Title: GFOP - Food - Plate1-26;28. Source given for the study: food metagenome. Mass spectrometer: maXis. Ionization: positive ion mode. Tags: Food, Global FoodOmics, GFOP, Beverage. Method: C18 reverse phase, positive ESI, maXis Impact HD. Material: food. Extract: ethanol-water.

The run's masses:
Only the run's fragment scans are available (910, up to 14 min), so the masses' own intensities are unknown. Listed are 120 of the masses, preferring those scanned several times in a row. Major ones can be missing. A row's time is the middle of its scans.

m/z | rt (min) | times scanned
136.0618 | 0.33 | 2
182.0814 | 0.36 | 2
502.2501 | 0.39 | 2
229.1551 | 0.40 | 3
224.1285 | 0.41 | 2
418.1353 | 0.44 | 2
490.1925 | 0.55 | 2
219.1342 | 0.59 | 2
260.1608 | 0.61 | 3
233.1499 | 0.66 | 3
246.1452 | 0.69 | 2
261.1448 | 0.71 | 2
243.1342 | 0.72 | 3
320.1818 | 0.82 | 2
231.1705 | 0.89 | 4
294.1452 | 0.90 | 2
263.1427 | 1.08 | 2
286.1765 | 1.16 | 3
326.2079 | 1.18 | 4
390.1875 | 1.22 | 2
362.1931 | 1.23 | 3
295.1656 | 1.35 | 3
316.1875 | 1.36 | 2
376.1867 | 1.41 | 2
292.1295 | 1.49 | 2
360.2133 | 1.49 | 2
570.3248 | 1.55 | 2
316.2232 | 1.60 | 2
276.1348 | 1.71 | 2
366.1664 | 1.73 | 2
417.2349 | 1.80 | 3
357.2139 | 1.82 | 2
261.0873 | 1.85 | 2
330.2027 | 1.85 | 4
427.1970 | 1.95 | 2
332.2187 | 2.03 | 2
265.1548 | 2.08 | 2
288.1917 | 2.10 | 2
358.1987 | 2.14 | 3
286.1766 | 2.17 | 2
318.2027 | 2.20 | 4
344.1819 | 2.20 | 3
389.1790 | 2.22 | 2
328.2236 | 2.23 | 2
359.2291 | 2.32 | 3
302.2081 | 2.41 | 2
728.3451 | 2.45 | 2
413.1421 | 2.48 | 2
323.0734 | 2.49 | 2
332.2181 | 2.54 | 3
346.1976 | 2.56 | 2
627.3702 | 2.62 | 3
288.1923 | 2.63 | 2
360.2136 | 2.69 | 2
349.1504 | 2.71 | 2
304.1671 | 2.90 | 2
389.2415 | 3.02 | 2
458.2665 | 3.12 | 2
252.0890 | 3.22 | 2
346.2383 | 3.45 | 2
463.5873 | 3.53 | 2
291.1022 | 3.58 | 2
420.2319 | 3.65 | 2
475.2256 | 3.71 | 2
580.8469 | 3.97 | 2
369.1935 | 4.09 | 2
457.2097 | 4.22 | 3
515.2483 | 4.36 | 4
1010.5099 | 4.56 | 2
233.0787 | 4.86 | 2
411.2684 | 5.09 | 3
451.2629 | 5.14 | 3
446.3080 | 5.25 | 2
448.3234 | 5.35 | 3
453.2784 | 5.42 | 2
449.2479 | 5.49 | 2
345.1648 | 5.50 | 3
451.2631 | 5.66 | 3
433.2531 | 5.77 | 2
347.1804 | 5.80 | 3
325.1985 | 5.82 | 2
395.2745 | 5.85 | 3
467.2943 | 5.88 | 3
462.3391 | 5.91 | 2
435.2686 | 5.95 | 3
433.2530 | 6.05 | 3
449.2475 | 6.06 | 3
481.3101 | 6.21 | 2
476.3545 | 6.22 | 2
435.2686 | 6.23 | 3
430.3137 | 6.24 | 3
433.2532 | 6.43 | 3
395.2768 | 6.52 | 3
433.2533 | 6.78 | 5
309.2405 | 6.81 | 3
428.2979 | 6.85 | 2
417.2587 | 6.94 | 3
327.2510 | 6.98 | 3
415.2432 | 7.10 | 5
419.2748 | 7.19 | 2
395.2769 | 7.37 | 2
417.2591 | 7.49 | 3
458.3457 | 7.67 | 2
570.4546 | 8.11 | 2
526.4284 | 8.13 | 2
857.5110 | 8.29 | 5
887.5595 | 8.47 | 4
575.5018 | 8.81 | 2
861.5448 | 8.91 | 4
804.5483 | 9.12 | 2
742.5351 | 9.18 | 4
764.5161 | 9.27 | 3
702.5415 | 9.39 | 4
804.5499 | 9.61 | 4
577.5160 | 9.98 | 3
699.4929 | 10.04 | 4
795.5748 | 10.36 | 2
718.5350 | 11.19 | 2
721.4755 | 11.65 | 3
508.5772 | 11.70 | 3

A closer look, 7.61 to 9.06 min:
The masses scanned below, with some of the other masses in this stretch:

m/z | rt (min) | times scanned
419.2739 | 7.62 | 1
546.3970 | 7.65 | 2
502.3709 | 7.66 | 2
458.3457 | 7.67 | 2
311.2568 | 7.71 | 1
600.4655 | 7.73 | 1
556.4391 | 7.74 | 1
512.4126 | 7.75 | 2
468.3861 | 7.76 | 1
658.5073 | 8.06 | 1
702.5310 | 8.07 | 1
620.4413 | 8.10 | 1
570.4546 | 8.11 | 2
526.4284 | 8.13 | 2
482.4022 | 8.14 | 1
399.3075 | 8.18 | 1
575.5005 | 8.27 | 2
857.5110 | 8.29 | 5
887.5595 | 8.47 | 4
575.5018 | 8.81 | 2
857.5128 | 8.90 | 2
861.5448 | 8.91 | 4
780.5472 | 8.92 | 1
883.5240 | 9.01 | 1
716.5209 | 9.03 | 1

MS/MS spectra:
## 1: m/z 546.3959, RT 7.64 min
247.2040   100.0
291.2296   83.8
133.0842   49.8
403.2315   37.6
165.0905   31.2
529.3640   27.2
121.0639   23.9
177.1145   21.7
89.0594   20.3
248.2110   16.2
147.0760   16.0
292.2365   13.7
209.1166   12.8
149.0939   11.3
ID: The ion is C29H56NO8+. Confidence 1.00.
Peak formulas, by exact mass: m/z 121.0639 C8H9O+; m/z 165.0905 C10H13O2+; m/z 209.1166 C12H17O3+; m/z 247.2040 C17H27O+; m/z 291.2296 C19H31O2+; m/z 403.2315 C20H35O8+

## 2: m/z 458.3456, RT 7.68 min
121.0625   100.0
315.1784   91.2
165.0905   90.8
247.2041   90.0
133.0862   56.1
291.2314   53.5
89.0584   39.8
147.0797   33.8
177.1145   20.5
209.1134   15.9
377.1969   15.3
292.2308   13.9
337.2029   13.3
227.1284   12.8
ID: The ion is C25H48NO6+. Confidence 1.00. Likely class: Benzene and substituted derivatives.
Peak formulas, by exact mass: m/z 147.0797 C10H11O+; m/z 165.0905 C10H13O2+; m/z 227.1284 C12H19O4+; m/z 247.2041 C17H27O+; m/z 315.1784 C16H27O6+

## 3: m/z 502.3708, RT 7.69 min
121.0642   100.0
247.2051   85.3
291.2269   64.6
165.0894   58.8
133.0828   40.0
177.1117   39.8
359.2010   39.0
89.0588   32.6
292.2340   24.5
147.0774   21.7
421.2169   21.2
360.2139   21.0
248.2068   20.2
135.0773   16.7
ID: Tentatively CCCCCCCCCc1ccc(OCCOCCOCCOCCOCCOCCO)cc1 or a related isomer (C27H48O7, [M+NH4]+). Confidence 0.51.
Possible structures for C27H48O7 [M+NH4]+ (probability): CCCCCCCCCc1ccc(OCCOCCOCCOCCOCCOCCO)cc1: 0.37; CCCCCCC(C)(C)c1ccc(OCCOCCOCCOCCOCCOCCO)cc1: 0.29; CCC(C)CCC(CC)c1ccc(OCCOCCOCCOCCOCCOCCO)cc1: 0.04; something else: 0.30
Peak formulas, by exact mass: m/z 121.0642 C8H9O+; m/z 165.0894 C10H13O2+; m/z 247.2051 C17H27O+

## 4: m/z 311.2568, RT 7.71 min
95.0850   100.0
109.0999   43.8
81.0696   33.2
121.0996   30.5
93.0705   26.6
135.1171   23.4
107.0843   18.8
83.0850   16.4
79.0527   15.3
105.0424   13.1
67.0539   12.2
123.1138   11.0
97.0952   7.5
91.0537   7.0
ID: The ion is C19H35O3+. Confidence 1.00.
Peak formulas, by exact mass: m/z 67.0539 C5H7+; m/z 79.0527 C6H7+; m/z 81.0696 C6H9+; m/z 83.0850 C6H11+; m/z 91.0537 C7H7+; m/z 93.0705 C7H9+; m/z 95.0850 C7H11+; m/z 107.0843 C8H11+; m/z 109.0999 C8H13+; m/z 121.0996 C9H13+; m/z 135.1171 C10H15+

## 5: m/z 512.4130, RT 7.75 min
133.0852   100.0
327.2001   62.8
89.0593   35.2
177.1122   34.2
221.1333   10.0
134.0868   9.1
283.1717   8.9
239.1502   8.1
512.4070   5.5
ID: Ion C26H58NO8+, likely [M+NH4]+ of C26H54O8; structure open. Confidence 0.94. Likely class: Organooxygen compounds.
Possible structures for C26H54O8 [M+NH4]+ (probability): Dodecylheptaglycol, CCCCCCCCCCCCOCCOCCOCCOCCOCCOCCOCCO: 0.38; CCCCCCCCCCC(C)OCCOCCOCCOCCOCCOCCOCCO (in silico): 0.04; CCCCCCCC(CCCC)OCCOCCOCCOCCOCCOCCOCCO: 0.04; something else: 0.54
Peak formulas, by exact mass: m/z 89.0593 C4H9O2+; m/z 133.0852 C6H13O3+; m/z 177.1122 C8H17O4+; m/z 239.1502 C10H23O6+; m/z 283.1717 C12H27O7+; m/z 327.2001 C14H31O8+

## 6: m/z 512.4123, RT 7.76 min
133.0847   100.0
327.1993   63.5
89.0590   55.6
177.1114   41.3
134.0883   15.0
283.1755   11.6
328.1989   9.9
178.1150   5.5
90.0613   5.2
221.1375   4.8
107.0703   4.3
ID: Ion C26H58NO8+, likely [M+NH4]+ of C26H54O8; structure open. Confidence 0.93.
Possible structures for C26H54O8 [M+NH4]+ (probability): Dodecylheptaglycol, CCCCCCCCCCCCOCCOCCOCCOCCOCCOCCOCCO: 0.38; CCCCCCCCCCC(C)OCCOCCOCCOCCOCCOCCOCCO (in silico): 0.04; CCCCCCCC(CCCC)OCCOCCOCCOCCOCCOCCOCCO: 0.04; something else: 0.54
Peak formulas, by exact mass: m/z 89.0590 C4H9O2+; m/z 107.0703 C4H11O3+; m/z 133.0847 C6H13O3+; m/z 177.1114 C8H17O4+; m/z 221.1375 C10H21O5+; m/z 283.1755 C12H27O7+; m/z 327.1993 C14H31O8+; m/z 328.1989 C13H30NO8+

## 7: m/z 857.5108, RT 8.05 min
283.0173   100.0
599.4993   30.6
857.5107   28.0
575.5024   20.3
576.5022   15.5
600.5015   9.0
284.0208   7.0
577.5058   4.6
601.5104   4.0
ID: [M+Na]+ of PI 34:2, C43H79O13P. Confidence 0.98.

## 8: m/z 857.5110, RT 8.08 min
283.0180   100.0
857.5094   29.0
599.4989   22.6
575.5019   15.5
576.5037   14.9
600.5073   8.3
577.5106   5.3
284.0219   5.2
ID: [M+Na]+ of PI 34:2, C43H79O13P. Confidence 0.98.

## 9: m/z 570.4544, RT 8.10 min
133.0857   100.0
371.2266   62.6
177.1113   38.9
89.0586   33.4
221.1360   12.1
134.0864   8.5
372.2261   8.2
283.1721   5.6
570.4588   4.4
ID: Ion C29H64NO9+, likely [M+NH4]+ of C29H60O9; structure open. Confidence 0.94.
Possible structures for C29H60O9 [M+NH4]+ (probability): CCCCCCCCCCCC(C)OCCOCCOCCOCCOCCOCCOCCOCCO: 0.26; CCCCCCCCCCCCCOCCOCCOCCOCCOCCOCCOCCOCCO: 0.14; CCCCCCCCCCC(CC)OCCOCCOCCOCCOCCOCCOCCOCCO (in silico): 0.04; CCCCCCC(CCCCCC)OCCOCCOCCOCCOCCOCCOCCOCCO (in silico): 0.03; something else: 0.53
Peak formulas, by exact mass: m/z 89.0586 C4H9O2+; m/z 133.0857 C6H13O3+; m/z 177.1113 C8H17O4+; m/z 221.1360 C10H21O5+; m/z 371.2266 C16H35O9+; m/z 372.2261 C15H34NO9+; m/z 570.4588 C29H64NO9+ precursor

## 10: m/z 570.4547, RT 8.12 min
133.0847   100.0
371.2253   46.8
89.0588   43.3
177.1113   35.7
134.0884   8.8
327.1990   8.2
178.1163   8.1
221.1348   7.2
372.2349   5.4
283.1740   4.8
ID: Ion C29H64NO9+, likely [M+NH4]+ of C29H60O9; structure open. Confidence 0.95.
Possible structures for C29H60O9 [M+NH4]+ (probability): CCCCCCCCCCCC(C)OCCOCCOCCOCCOCCOCCOCCOCCO: 0.26; CCCCCCCCCCCCCOCCOCCOCCOCCOCCOCCOCCOCCO: 0.14; CCCCCCCCCCC(CC)OCCOCCOCCOCCOCCOCCOCCOCCO (in silico): 0.04; CCCCCCC(CCCCCC)OCCOCCOCCOCCOCCOCCOCCOCCO (in silico): 0.03; something else: 0.53
Peak formulas, by exact mass: m/z 89.0588 C4H9O2+; m/z 133.0847 C6H13O3+; m/z 177.1113 C8H17O4+; m/z 283.1740 C12H27O7+; m/z 327.1990 C14H31O8+; m/z 371.2253 C16H35O9+

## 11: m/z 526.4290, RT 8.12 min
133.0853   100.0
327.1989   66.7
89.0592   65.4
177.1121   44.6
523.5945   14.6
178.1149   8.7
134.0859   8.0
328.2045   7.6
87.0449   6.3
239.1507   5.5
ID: Ion C27H60NO8+, likely [M+NH4]+ of C27H56O8; structure open. Confidence 0.97.
Possible structures for C27H56O8 [M+NH4]+ (probability): CCCCCCCCCCCCCOCCOCCOCCOCCOCCOCCOCCO: 0.19; CCCCCCCCCCCC(C)OCCOCCOCCOCCOCCOCCOCCO (in silico): 0.10; something else: 0.71
Peak formulas, by exact mass: m/z 87.0449 C4H7O2+; m/z 327.1989 C14H31O8+

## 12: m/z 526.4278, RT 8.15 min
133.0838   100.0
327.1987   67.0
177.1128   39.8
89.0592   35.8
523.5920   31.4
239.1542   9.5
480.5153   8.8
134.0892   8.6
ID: Ion C27H60NO8+, likely [M+NH4]+ of C27H56O8; structure open. Confidence 0.95.
Possible structures for C27H56O8 [M+NH4]+ (probability): CCCCCCCCCCCCCOCCOCCOCCOCCOCCOCCOCCO: 0.19; CCCCCCCCCCCC(C)OCCOCCOCCOCCOCCOCCOCCO (in silico): 0.10; something else: 0.71
Peak formulas, by exact mass: m/z 327.1987 C14H31O8+

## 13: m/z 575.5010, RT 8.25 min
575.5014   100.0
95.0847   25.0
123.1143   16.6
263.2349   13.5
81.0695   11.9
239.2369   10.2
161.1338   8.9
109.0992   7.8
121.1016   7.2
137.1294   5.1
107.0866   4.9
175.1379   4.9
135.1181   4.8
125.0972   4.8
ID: Ion formula probably C37H67O4+. Confidence 0.56.
Peak formulas, by exact mass: m/z 81.0695 C6H9+; m/z 95.0847 C7H11+; m/z 107.0866 C8H11+; m/z 109.0992 C8H13+; m/z 121.1016 C9H13+; m/z 125.0972 C8H13O+; m/z 135.1181 C10H15+; m/z 161.1338 C12H17+; m/z 239.2369 C16H31O+; m/z 263.2349 C18H31O+; m/z 575.5014 C37H67O4+ precursor

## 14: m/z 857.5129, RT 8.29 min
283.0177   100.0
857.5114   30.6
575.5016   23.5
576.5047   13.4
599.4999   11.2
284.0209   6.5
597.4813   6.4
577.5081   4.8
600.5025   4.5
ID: [M+Na]+ of PI 34:2, C43H79O13P. Confidence 0.98.

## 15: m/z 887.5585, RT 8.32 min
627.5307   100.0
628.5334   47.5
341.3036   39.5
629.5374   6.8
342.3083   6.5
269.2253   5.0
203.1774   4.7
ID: Ion C47H84O13P+, likely [M+H]+ of C47H83O13P; structure open. Confidence 0.99.
Peak formulas, by exact mass: m/z 203.1774 C15H23+; m/z 269.2253 C20H29+; m/z 341.3036 C21H41O3+

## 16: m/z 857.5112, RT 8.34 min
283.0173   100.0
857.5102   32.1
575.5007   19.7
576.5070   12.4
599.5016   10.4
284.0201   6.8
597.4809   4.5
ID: [M+Na]+ of PI 34:2, C43H79O13P. Confidence 0.98.

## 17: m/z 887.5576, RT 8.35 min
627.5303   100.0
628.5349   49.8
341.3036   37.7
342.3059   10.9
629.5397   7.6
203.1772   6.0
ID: Ion C47H84O13P+, likely [M+H]+ of C47H83O13P; structure open. Confidence 0.99.
Peak formulas, by exact mass: m/z 203.1772 C15H23+; m/z 341.3036 C21H41O3+

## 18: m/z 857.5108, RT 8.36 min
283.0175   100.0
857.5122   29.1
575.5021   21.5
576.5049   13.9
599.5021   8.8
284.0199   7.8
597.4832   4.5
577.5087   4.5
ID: [M+Na]+ of PI 34:2, C43H79O13P. Confidence 0.98.

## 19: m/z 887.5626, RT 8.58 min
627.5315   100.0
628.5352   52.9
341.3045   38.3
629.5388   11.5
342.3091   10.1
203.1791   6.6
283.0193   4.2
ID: Ion C47H84O13P+, likely [M+H]+ of C47H83O13P; structure open. Confidence 0.99. Likely class: Glycerophospholipids.
Peak formulas, by exact mass: m/z 203.1791 C15H23+; m/z 283.0193 C8H12O9P+; m/z 341.3045 C21H41O3+

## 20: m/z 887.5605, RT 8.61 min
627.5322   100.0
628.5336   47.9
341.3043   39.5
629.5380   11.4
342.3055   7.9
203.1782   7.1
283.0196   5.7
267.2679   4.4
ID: Ion C47H84O13P+, likely [M+H]+ of C47H83O13P; structure open. Confidence 0.99.
Peak formulas, by exact mass: m/z 203.1782 C15H23+; m/z 267.2679 C18H35O+; m/z 283.0196 C8H12O9P+; m/z 341.3043 C21H41O3+

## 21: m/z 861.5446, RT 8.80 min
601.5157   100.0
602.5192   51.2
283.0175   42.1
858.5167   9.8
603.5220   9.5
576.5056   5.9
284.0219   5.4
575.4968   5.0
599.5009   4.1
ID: Ion C45H82O13P+, likely [M+H]+ of C45H81O13P; structure open. Confidence 0.84.

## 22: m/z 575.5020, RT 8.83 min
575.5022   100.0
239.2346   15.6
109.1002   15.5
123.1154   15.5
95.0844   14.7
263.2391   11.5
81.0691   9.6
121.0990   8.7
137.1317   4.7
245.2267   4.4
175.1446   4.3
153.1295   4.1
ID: Ion formula probably C37H67O4+. Confidence 0.56.
Peak formulas, by exact mass: m/z 81.0691 C6H9+; m/z 95.0844 C7H11+; m/z 109.1002 C8H13+; m/z 123.1154 C9H15+; m/z 137.1317 C10H17+; m/z 239.2346 C16H31O+; m/z 245.2267 C18H29+; m/z 263.2391 C18H31O+; m/z 575.5022 C37H67O4+ precursor

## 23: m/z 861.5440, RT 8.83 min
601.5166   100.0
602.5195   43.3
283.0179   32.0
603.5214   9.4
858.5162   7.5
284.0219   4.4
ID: Ion C45H82O13P+, likely [M+H]+ of C45H81O13P; structure open. Confidence 0.84.

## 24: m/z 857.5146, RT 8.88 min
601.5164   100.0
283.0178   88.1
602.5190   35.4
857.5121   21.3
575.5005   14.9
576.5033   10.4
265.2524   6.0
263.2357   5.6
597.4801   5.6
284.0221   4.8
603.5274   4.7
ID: Ion C43H79NaO13P+, likely [M+Na]+ of C43H79O13P; structure open. Confidence 0.96.

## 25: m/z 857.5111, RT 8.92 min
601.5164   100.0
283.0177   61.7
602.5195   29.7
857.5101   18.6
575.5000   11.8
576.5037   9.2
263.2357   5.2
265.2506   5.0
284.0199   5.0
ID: Ion C43H79NaO13P+, likely [M+Na]+ of C43H79O13P; structure open. Confidence 0.95. Likely class: Glycerophospholipids.

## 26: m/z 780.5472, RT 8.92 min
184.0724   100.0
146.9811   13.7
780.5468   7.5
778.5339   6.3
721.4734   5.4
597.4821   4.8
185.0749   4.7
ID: Ion C44H79NO8P+, likely [M+H]+ of C44H78NO8P; structure open. Confidence 0.96.
Peak formulas, by exact mass: m/z 184.0724 C5H15NO4P+; m/z 721.4734 C41H70O8P+; m/z 780.5468 C44H79NO8P+ precursor

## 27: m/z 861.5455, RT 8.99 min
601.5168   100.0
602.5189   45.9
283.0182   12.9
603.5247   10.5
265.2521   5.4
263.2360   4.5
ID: Ion C45H82O13P+, likely [M+H]+ of C45H81O13P; structure open. Confidence 0.84.
Peak formulas, by exact mass: m/z 263.2360 C18H31O+; m/z 265.2521 C18H33O+

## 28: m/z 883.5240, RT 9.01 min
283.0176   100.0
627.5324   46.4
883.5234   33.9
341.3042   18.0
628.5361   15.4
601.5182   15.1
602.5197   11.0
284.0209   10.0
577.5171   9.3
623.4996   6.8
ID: Ion C45H81NaO13P+, likely [M+Na]+ of C45H81O13P; structure open. Confidence 0.88.
Peak formulas, by exact mass: m/z 341.3042 C21H41O3+; m/z 883.5234 C45H81NaO13P+ precursor

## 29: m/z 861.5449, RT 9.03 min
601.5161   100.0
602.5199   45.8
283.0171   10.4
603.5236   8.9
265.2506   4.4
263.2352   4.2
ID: Ion C45H82O13P+, likely [M+H]+ of C45H81O13P; structure open. Confidence 0.84.
Peak formulas, by exact mass: m/z 263.2352 C18H31O+; m/z 265.2506 C18H33O+; m/z 283.0171 C15H8O4P+

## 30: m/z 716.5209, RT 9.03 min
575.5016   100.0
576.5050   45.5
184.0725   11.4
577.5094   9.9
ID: The ion is C39H75NO8P+. Confidence 1.00.
Peak formulas, by exact mass: m/z 184.0725 C5H15NO4P+; m/z 575.5016 C37H67O4+

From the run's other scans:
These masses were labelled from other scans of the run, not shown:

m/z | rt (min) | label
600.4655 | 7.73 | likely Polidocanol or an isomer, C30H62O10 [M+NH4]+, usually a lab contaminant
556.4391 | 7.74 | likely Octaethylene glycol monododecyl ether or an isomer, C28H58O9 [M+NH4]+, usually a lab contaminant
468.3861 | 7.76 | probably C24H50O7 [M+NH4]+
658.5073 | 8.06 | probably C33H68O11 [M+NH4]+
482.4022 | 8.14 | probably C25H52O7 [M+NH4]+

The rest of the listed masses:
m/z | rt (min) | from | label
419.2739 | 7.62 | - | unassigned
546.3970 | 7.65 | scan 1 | C29H56NO8+
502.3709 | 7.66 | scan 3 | tentatively CCCCCCCCCc1ccc(OCCOCCOCCOCCOCCOCCO)cc1 or an isomer, C27H48O7 [M+NH4]+, usually a lab contaminant
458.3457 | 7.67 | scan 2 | C25H48NO6+
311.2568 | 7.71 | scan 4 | C19H35O3+
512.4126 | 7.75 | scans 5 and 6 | probably C26H54O8 [M+NH4]+
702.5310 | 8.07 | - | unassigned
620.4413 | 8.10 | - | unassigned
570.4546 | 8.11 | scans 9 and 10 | probably C29H60O9 [M+NH4]+
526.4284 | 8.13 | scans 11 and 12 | probably C27H56O8 [M+NH4]+
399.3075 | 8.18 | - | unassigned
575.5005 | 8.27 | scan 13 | tentatively C37H67O4+
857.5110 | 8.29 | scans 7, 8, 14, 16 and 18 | PI 34:2, C43H79O13P [M+Na]+
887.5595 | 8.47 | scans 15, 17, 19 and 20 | probably C47H83O13P [M+H]+
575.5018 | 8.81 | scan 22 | tentatively C37H67O4+
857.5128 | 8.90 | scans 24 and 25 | probably C43H79O13P [M+Na]+
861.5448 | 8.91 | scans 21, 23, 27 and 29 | probably C45H81O13P [M+H]+
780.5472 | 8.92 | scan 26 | probably C44H78NO8P [M+H]+
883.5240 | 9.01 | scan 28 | probably C45H81O13P [M+Na]+
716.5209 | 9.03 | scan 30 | C39H75NO8P+